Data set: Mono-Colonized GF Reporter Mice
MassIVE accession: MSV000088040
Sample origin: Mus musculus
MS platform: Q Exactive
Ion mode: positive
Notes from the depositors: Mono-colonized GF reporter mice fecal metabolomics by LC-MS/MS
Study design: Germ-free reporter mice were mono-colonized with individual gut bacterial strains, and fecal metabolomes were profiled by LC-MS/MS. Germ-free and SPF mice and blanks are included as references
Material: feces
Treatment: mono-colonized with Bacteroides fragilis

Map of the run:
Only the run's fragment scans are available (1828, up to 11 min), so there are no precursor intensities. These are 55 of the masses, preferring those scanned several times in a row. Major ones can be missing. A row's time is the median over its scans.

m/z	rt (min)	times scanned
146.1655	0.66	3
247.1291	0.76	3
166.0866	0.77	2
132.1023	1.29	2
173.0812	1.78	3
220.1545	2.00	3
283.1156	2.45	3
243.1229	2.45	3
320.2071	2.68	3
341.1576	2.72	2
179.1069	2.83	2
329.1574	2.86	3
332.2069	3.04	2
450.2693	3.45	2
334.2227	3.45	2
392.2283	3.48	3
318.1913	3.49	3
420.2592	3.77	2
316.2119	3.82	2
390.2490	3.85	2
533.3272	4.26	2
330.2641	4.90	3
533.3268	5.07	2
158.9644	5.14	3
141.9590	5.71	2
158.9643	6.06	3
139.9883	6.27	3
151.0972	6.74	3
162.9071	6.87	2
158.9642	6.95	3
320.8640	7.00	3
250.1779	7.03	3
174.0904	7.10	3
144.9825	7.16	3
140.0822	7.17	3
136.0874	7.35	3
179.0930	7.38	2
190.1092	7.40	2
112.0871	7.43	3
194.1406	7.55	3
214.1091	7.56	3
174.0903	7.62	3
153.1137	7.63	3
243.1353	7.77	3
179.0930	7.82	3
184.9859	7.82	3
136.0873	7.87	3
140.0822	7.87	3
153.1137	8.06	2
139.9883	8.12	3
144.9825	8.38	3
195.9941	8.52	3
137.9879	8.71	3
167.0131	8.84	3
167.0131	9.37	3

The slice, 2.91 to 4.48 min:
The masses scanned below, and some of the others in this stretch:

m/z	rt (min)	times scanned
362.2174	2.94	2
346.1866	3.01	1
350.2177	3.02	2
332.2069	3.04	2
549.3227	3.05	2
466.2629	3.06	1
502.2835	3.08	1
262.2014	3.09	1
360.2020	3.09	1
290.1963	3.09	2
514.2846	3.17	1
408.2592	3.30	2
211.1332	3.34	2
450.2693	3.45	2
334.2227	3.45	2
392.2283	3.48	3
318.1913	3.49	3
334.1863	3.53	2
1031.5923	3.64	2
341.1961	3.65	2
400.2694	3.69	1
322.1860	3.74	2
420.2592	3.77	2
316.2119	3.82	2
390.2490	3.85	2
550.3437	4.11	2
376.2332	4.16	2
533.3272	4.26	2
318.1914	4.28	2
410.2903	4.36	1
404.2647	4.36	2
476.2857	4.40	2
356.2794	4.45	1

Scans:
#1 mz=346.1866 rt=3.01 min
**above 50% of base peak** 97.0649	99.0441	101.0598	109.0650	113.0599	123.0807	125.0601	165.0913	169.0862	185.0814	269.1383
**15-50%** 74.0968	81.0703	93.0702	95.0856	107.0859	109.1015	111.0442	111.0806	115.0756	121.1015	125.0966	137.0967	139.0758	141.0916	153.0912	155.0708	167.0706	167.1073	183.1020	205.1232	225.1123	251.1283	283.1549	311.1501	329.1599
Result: Composition C16H28NO7+; not identified further. (p = 0.99).
Peaks:
  329.1599 = C16H25O7+ loss of NH3
  311.1501 = C16H23O6+ loss of H2O + NH3
  283.1549 = C15H23O5+ loss of CH5NO2
  269.1383 = C14H21O5+ loss of C2H7NO2
  251.1283 = C14H19O4+
  225.1123 = C12H17O4+
  205.1232 = C13H17O2+
  185.0814 = C9H13O4+
  183.1020 = C10H15O3+
  169.0862 = C9H13O3+
  167.1073 = C10H15O2+
  167.0706 = C9H11O3+
  165.0913 = C10H13O2+
  155.0708 = C8H11O3+
  153.0912 = C9H13O2+
  141.0916 = C8H13O2+
  139.0758 = C8H11O2+
  137.0967 = C9H13O+
  125.0966 = C8H13O+
  125.0601 = C7H9O2+
  115.0756 = C6H11O2+
  113.0599 = C6H9O2+
  111.0806 = C7H11O+
  111.0442 = C6H7O2+
  109.1015 = C8H13+
  109.0650 = C7H9O+
  107.0859 = C8H11+
  101.0598 = C5H9O2+
  99.0441 = C5H7O2+
  97.0649 = C6H9O+
  95.0856 = C7H11+
  93.0702 = C7H9+
  81.0703 = C6H9+

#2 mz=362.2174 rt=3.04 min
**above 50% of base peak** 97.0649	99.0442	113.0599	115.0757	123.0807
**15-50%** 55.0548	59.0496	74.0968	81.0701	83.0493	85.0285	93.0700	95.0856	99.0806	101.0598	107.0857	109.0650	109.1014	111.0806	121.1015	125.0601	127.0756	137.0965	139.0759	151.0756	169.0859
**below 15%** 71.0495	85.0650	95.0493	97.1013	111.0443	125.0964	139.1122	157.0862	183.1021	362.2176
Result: Composition C17H32NO7+; not identified further. (p = 0.96).
Peaks:
  362.2176 = C17H32NO7+ precursor
  183.1021 = C10H15O3+
  169.0859 = C9H13O3+
  157.0862 = C8H13O3+
  151.0756 = C9H11O2+
  139.1122 = C9H15O+
  139.0759 = C8H11O2+
  137.0965 = C9H13O+
  127.0756 = C7H11O2+
  125.0964 = C8H13O+
  125.0601 = C7H9O2+
  115.0757 = C6H11O2+
  113.0599 = C6H9O2+
  111.0806 = C7H11O+
  111.0443 = C6H7O2+
  109.1014 = C8H13+
  109.0650 = C7H9O+
  107.0857 = C8H11+
  101.0598 = C5H9O2+
  99.0806 = C6H11O+
  99.0442 = C5H7O2+
  97.1013 = C7H13+
  97.0649 = C6H9O+
  95.0856 = C7H11+
  95.0493 = C6H7O+
  93.0700 = C7H9+
  85.0650 = C5H9O+
  85.0285 = C4H5O2+
  83.0493 = C5H7O+
  81.0701 = C6H9+
  71.0495 = C4H7O+
  59.0496 = C3H7O+
  55.0548 = C4H7+

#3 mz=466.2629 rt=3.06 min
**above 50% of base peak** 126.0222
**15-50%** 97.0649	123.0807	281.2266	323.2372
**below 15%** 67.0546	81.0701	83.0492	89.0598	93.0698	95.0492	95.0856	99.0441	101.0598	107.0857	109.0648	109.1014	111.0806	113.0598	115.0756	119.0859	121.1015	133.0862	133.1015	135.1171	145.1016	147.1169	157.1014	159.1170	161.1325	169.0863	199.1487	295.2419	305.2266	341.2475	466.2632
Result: Composition C25H40NO5S+; not identified further. (p = 0.99).
Peaks:
  466.2632 = C25H40NO5S+ precursor
  341.2475 = C23H33O2+
  323.2372 = C23H31O+
  305.2266 = C23H29+
  295.2419 = C22H31+
  281.2266 = C21H29+
  199.1487 = C15H19+
  169.0863 = C9H13O3+
  161.1325 = C12H17+
  159.1170 = C12H15+
  157.1014 = C12H13+
  147.1169 = C11H15+
  145.1016 = C11H13+
  135.1171 = C10H15+
  133.1015 = C10H13+
  126.0222 = C2H8NO3S+
  119.0859 = C9H11+
  115.0756 = C6H11O2+
  113.0598 = C6H9O2+
  111.0806 = C7H11O+
  109.1014 = C8H13+
  109.0648 = C7H9O+
  107.0857 = C8H11+
  101.0598 = C5H9O2+
  99.0441 = C5H7O2+
  97.0649 = C6H9O+
  95.0856 = C7H11+
  95.0492 = C6H7O+
  93.0698 = C7H9+
  83.0492 = C5H7O+
  81.0701 = C6H9+
  67.0546 = C5H7+

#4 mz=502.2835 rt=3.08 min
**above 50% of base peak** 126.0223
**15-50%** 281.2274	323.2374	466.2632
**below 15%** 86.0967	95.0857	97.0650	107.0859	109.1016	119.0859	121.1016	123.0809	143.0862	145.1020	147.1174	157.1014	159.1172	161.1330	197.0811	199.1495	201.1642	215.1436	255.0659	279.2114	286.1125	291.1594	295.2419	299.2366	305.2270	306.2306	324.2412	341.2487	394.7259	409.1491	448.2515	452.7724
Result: Ion C25H44NO7S+, likely [M+H]+ of C25H43NO7S; structure open. (p = 0.94). Class: Steroids and steroid derivatives.
Peaks:
  466.2632 = C25H40NO5S+ loss of 2 H2O
  448.2515 = C25H38NO4S+ loss of 3 H2O
  341.2487 = C23H33O2+
  323.2374 = C23H31O+
  305.2270 = C23H29+
  299.2366 = C21H31O+
  295.2419 = C22H31+
  291.1594 = C17H23O4+
  255.0659 = C15H11O4+
  215.1436 = C15H19O+
  201.1642 = C15H21+
  199.1495 = C15H19+
  197.0811 = C10H13O4+
  161.1330 = C12H17+
  159.1172 = C12H15+
  157.1014 = C12H13+
  147.1174 = C11H15+
  145.1020 = C11H13+
  143.0862 = C11H11+
  126.0223 = C2H8NO3S+
  119.0859 = C9H11+
  109.1016 = C8H13+
  107.0859 = C8H11+
  97.0650 = C6H9O+
  95.0857 = C7H11+
  86.0967 = C5H12N+
Structure candidates for C25H43NO7S [M+H]+, most likely first:
  CC(CC(=O)NCCS(=O)(=O)O)C1CCC2C3C(O)C(O)C4CC(O)CCC4(C)C3CCC12C (in silico), p=0.15
  not listed, p=0.85

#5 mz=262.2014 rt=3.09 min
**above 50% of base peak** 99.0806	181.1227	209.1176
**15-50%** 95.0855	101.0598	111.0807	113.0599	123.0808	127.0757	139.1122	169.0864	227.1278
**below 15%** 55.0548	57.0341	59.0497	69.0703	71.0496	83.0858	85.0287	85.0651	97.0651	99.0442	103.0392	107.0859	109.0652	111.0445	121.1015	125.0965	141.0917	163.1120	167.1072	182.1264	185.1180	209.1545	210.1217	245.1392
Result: Ion C13H28NO4+, likely [M+NH4]+ of C13H24O4; structure open. (p = 0.90).
Peaks:
  209.1545 = C13H21O2+ loss of 2 H2O + NH3
  185.1180 = C10H17O3+
  181.1227 = C11H17O2+
  167.1072 = C10H15O2+
  163.1120 = C11H15O+
  141.0917 = C8H13O2+
  139.1122 = C9H15O+
  127.0757 = C7H11O2+
  125.0965 = C8H13O+
  113.0599 = C6H9O2+
  111.0807 = C7H11O+
  111.0445 = C6H7O2+
  109.0652 = C7H9O+
  107.0859 = C8H11+
  103.0392 = C4H7O3+
  101.0598 = C5H9O2+
  99.0806 = C6H11O+
  99.0442 = C5H7O2+
  97.0651 = C6H9O+
  95.0855 = C7H11+
  85.0651 = C5H9O+
  85.0287 = C4H5O2+
  83.0858 = C6H11+
  71.0496 = C4H7O+
  69.0703 = C5H9+
  59.0497 = C3H7O+
  57.0341 = C3H5O+
  55.0548 = C4H7+

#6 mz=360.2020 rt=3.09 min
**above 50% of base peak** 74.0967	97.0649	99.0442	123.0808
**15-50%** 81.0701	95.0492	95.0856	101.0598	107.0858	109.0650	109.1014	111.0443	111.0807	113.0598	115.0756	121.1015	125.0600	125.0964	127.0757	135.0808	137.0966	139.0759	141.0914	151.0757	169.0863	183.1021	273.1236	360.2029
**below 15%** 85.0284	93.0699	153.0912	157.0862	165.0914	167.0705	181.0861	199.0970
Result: Composition C17H30NO7+; not identified further. (p = 0.92).
Peaks:
  360.2029 = C17H30NO7+ precursor
  199.0970 = C10H15O4+
  183.1021 = C10H15O3+
  181.0861 = C10H13O3+
  169.0863 = C9H13O3+
  167.0705 = C9H11O3+
  165.0914 = C10H13O2+
  157.0862 = C8H13O3+
  153.0912 = C9H13O2+
  151.0757 = C9H11O2+
  141.0914 = C8H13O2+
  139.0759 = C8H11O2+
  137.0966 = C9H13O+
  135.0808 = C9H11O+
  127.0757 = C7H11O2+
  125.0964 = C8H13O+
  125.0600 = C7H9O2+
  115.0756 = C6H11O2+
  113.0598 = C6H9O2+
  111.0807 = C7H11O+
  111.0443 = C6H7O2+
  109.1014 = C8H13+
  109.0650 = C7H9O+
  107.0858 = C8H11+
  101.0598 = C5H9O2+
  99.0442 = C5H7O2+
  97.0649 = C6H9O+
  95.0856 = C7H11+
  95.0492 = C6H7O+
  93.0699 = C7H9+
  85.0284 = C4H5O2+
  81.0701 = C6H9+

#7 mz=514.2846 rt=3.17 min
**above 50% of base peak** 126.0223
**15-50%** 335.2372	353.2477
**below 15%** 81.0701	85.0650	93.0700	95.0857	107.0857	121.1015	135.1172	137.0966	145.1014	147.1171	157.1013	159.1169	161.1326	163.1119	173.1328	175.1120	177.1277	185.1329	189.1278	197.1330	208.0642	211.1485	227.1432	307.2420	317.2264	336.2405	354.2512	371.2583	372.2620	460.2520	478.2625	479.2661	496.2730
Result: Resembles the [M+H]+ spectrum of a known compound (CC(CCC(=O)NCCS(=O)(=O)O)C1CCC2C3C=CC4CC(=O)CCC4(C)C3CC(O)C12C, m/z 496.2727); the precursor differs by +H2O. Ion formula C26H44NO7S+. Likely change: water added: a hydrated form, or a less dehydrated ion of the same compound. The link is tentative.
Peaks:
  496.2730 = C26H42NO6S+ loss of H2O
  478.2625 = C26H40NO5S+ loss of 2 H2O
  460.2520 = C26H38NO4S+ loss of 3 H2O
  371.2583 = C24H35O3+
  353.2477 = C24H33O2+
  335.2372 = C24H31O+
  317.2264 = C24H29+
  227.1432 = C16H19O+
  211.1485 = C16H19+
  208.0642 = C7H14NO4S+
  197.1330 = C15H17+
  189.1278 = C13H17O+
  185.1329 = C14H17+
  177.1277 = C12H17O+
  175.1120 = C12H15O+
  173.1328 = C13H17+
  163.1119 = C11H15O+
  159.1169 = C12H15+
  157.1013 = C12H13+
  147.1171 = C11H15+
  145.1014 = C11H13+
  137.0966 = C9H13O+
  126.0223 = C2H8NO3S+
  107.0857 = C8H11+
  95.0857 = C7H11+
  93.0700 = C7H9+
  85.0650 = C5H9O+
  81.0701 = C6H9+

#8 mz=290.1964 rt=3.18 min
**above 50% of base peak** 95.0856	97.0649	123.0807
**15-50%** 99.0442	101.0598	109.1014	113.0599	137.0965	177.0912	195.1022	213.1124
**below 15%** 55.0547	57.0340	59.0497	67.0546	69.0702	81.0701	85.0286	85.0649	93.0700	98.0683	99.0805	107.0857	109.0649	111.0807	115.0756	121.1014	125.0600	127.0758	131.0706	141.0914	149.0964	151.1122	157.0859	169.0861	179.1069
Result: Composition C14H28NO5+; not identified further. (p = 0.94).
Peaks:
  213.1124 = C11H17O4+
  195.1022 = C11H15O3+
  179.1069 = C11H15O2+
  177.0912 = C11H13O2+
  157.0859 = C8H13O3+
  151.1122 = C10H15O+
  149.0964 = C10H13O+
  141.0914 = C8H13O2+
  137.0965 = C9H13O+
  131.0706 = C6H11O3+
  127.0758 = C7H11O2+
  125.0600 = C7H9O2+
  115.0756 = C6H11O2+
  113.0599 = C6H9O2+
  111.0807 = C7H11O+
  109.1014 = C8H13+
  109.0649 = C7H9O+
  107.0857 = C8H11+
  101.0598 = C5H9O2+
  99.0805 = C6H11O+
  99.0442 = C5H7O2+
  97.0649 = C6H9O+
  95.0856 = C7H11+
  93.0700 = C7H9+
  85.0649 = C5H9O+
  85.0286 = C4H5O2+
  81.0701 = C6H9+
  69.0702 = C5H9+
  67.0546 = C5H7+
  59.0497 = C3H7O+
  57.0340 = C3H5O+
  55.0547 = C4H7+

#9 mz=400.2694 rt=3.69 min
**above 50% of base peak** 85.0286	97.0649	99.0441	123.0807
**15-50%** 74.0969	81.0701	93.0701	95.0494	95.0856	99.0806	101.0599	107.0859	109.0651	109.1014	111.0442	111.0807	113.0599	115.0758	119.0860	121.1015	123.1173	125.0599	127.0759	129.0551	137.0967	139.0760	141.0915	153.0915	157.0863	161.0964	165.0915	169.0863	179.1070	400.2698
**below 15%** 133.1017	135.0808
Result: acylcarnitine; CAR 14:2;O2; C21H37NO6; [M+H]+.
Peaks:
  400.2698 = C21H38NO6+ precursor
  179.1070 = C11H15O2+
  169.0863 = C9H13O3+
  165.0915 = C10H13O2+
  161.0964 = C11H13O+
  157.0863 = C8H13O3+
  153.0915 = C9H13O2+
  141.0915 = C8H13O2+
  139.0760 = C8H11O2+
  137.0967 = C9H13O+
  135.0808 = C9H11O+
  133.1017 = C10H13+
  129.0551 = C6H9O3+
  127.0759 = C7H11O2+
  125.0599 = C7H9O2+
  123.1173 = C9H15+
  119.0860 = C9H11+
  115.0758 = C6H11O2+
  113.0599 = C6H9O2+
  111.0807 = C7H11O+
  111.0442 = C6H7O2+
  109.1014 = C8H13+
  109.0651 = C7H9O+
  107.0859 = C8H11+
  101.0599 = C5H9O2+
  99.0806 = C6H11O+
  99.0441 = C5H7O2+
  97.0649 = C6H9O+
  95.0856 = C7H11+
  95.0494 = C6H7O+
  93.0701 = C7H9+
  85.0286 = C4H5O2+
  81.0701 = C6H9+
  74.0969 = C4H12N+

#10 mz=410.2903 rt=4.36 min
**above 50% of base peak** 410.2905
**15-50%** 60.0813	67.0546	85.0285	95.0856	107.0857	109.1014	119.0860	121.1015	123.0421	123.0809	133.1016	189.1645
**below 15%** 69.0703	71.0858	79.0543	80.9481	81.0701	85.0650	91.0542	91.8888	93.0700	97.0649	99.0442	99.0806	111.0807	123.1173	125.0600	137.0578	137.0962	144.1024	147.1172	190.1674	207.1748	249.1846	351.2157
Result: Level 3: CAR 16:3;O | C23H39NO5 | [M+H]+.
Peaks:
  410.2905 = C23H40NO5+ precursor
  249.1846 = C16H25O2+
  207.1748 = C14H23O+
  189.1645 = C14H21+
  147.1172 = C11H15+
  144.1024 = C7H14NO2+
  137.0962 = C9H13O+
  133.1016 = C10H13+
  125.0600 = C7H9O2+
  123.1173 = C9H15+
  119.0860 = C9H11+
  111.0807 = C7H11O+
  109.1014 = C8H13+
  107.0857 = C8H11+
  99.0806 = C6H11O+
  99.0442 = C5H7O2+
  97.0649 = C6H9O+
  95.0856 = C7H11+
  93.0700 = C7H9+
  91.0542 = C7H7+
  85.0650 = C5H9O+
  85.0285 = C4H5O2+
  81.0701 = C6H9+
  79.0543 = C6H7+
  71.0858 = C5H11+
  69.0703 = C5H9+
  67.0546 = C5H7+
  60.0813 = C3H10N+

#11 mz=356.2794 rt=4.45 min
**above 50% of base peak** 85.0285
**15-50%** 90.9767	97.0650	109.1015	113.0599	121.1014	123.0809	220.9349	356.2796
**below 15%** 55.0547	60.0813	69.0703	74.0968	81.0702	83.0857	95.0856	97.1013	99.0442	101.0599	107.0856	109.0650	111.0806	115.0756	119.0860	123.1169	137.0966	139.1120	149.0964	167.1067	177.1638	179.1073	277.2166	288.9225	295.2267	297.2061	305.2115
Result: Fragments are those of a acylcarnitine. Mass fits CAR 13:1, C20H37NO4, as [M+H]+. Double-bond position and branching are not determined.
Peaks:
  356.2796 = C20H38NO4+ precursor
  297.2061 = C17H29O4+ loss of C3H9N
  295.2267 = C18H31O3+ loss of C2H7NO
  277.2166 = C18H29O2+
  179.1073 = C11H15O2+
  177.1638 = C13H21+
  167.1067 = C10H15O2+
  149.0964 = C10H13O+
  139.1120 = C9H15O+
  137.0966 = C9H13O+
  123.1169 = C9H15+
  119.0860 = C9H11+
  115.0756 = C6H11O2+
  113.0599 = C6H9O2+
  111.0806 = C7H11O+
  109.1015 = C8H13+
  109.0650 = C7H9O+
  107.0856 = C8H11+
  101.0599 = C5H9O2+
  99.0442 = C5H7O2+
  97.1013 = C7H13+
  97.0650 = C6H9O+
  95.0856 = C7H11+
  85.0285 = C4H5O2+
  83.0857 = C6H11+
  81.0702 = C6H9+
  74.0968 = C4H12N+
  69.0703 = C5H9+
  60.0813 = C3H10N+
  55.0547 = C4H7+

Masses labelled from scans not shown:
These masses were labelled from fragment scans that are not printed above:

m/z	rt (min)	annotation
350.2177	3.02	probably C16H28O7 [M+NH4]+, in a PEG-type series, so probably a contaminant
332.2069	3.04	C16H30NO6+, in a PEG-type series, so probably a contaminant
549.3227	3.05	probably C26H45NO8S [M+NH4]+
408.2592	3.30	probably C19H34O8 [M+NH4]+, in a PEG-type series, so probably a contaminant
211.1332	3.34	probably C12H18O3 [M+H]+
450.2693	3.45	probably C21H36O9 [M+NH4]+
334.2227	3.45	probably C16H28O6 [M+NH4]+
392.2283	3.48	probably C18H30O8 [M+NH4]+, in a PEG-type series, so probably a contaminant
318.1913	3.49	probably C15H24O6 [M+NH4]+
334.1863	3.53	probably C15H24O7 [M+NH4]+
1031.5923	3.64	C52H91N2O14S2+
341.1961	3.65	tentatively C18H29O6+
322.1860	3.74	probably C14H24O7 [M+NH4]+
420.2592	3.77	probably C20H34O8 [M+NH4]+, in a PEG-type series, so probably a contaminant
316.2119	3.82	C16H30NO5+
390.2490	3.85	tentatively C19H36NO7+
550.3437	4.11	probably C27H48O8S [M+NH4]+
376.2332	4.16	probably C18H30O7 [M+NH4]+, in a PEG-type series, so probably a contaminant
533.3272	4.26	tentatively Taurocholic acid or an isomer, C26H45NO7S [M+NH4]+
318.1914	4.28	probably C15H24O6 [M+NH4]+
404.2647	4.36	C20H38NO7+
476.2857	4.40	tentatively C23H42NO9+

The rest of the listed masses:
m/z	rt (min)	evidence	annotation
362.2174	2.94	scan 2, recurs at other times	C17H32NO7+ (perhaps background, or a peak's tail)
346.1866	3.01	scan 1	C16H28NO7+
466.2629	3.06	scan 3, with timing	probably [M+H-2H2O]+ of the molecule that gives 502.2835 (C25H43NO7S)
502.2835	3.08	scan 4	probably C25H43NO7S [M+H]+
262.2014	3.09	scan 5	probably C13H24O4 [M+NH4]+
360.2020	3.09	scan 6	C17H30NO7+, in a PEG-type series, so probably a contaminant
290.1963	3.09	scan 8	C14H28NO5+
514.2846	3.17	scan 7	C26H44NO7S+
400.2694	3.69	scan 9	CAR 14:2;O2, C21H37NO6 [M+H]+
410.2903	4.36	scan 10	CAR 16:3;O, C23H39NO5 [M+H]+
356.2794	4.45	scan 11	CAR 13:1, C20H37NO4 [M+H]+

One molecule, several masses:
- At 3.08 min, 2 masses probably come from one molecule, C25H43NO7S: 502.2835 [M+H]+ and 466.2629 [M+H-2H2O]+.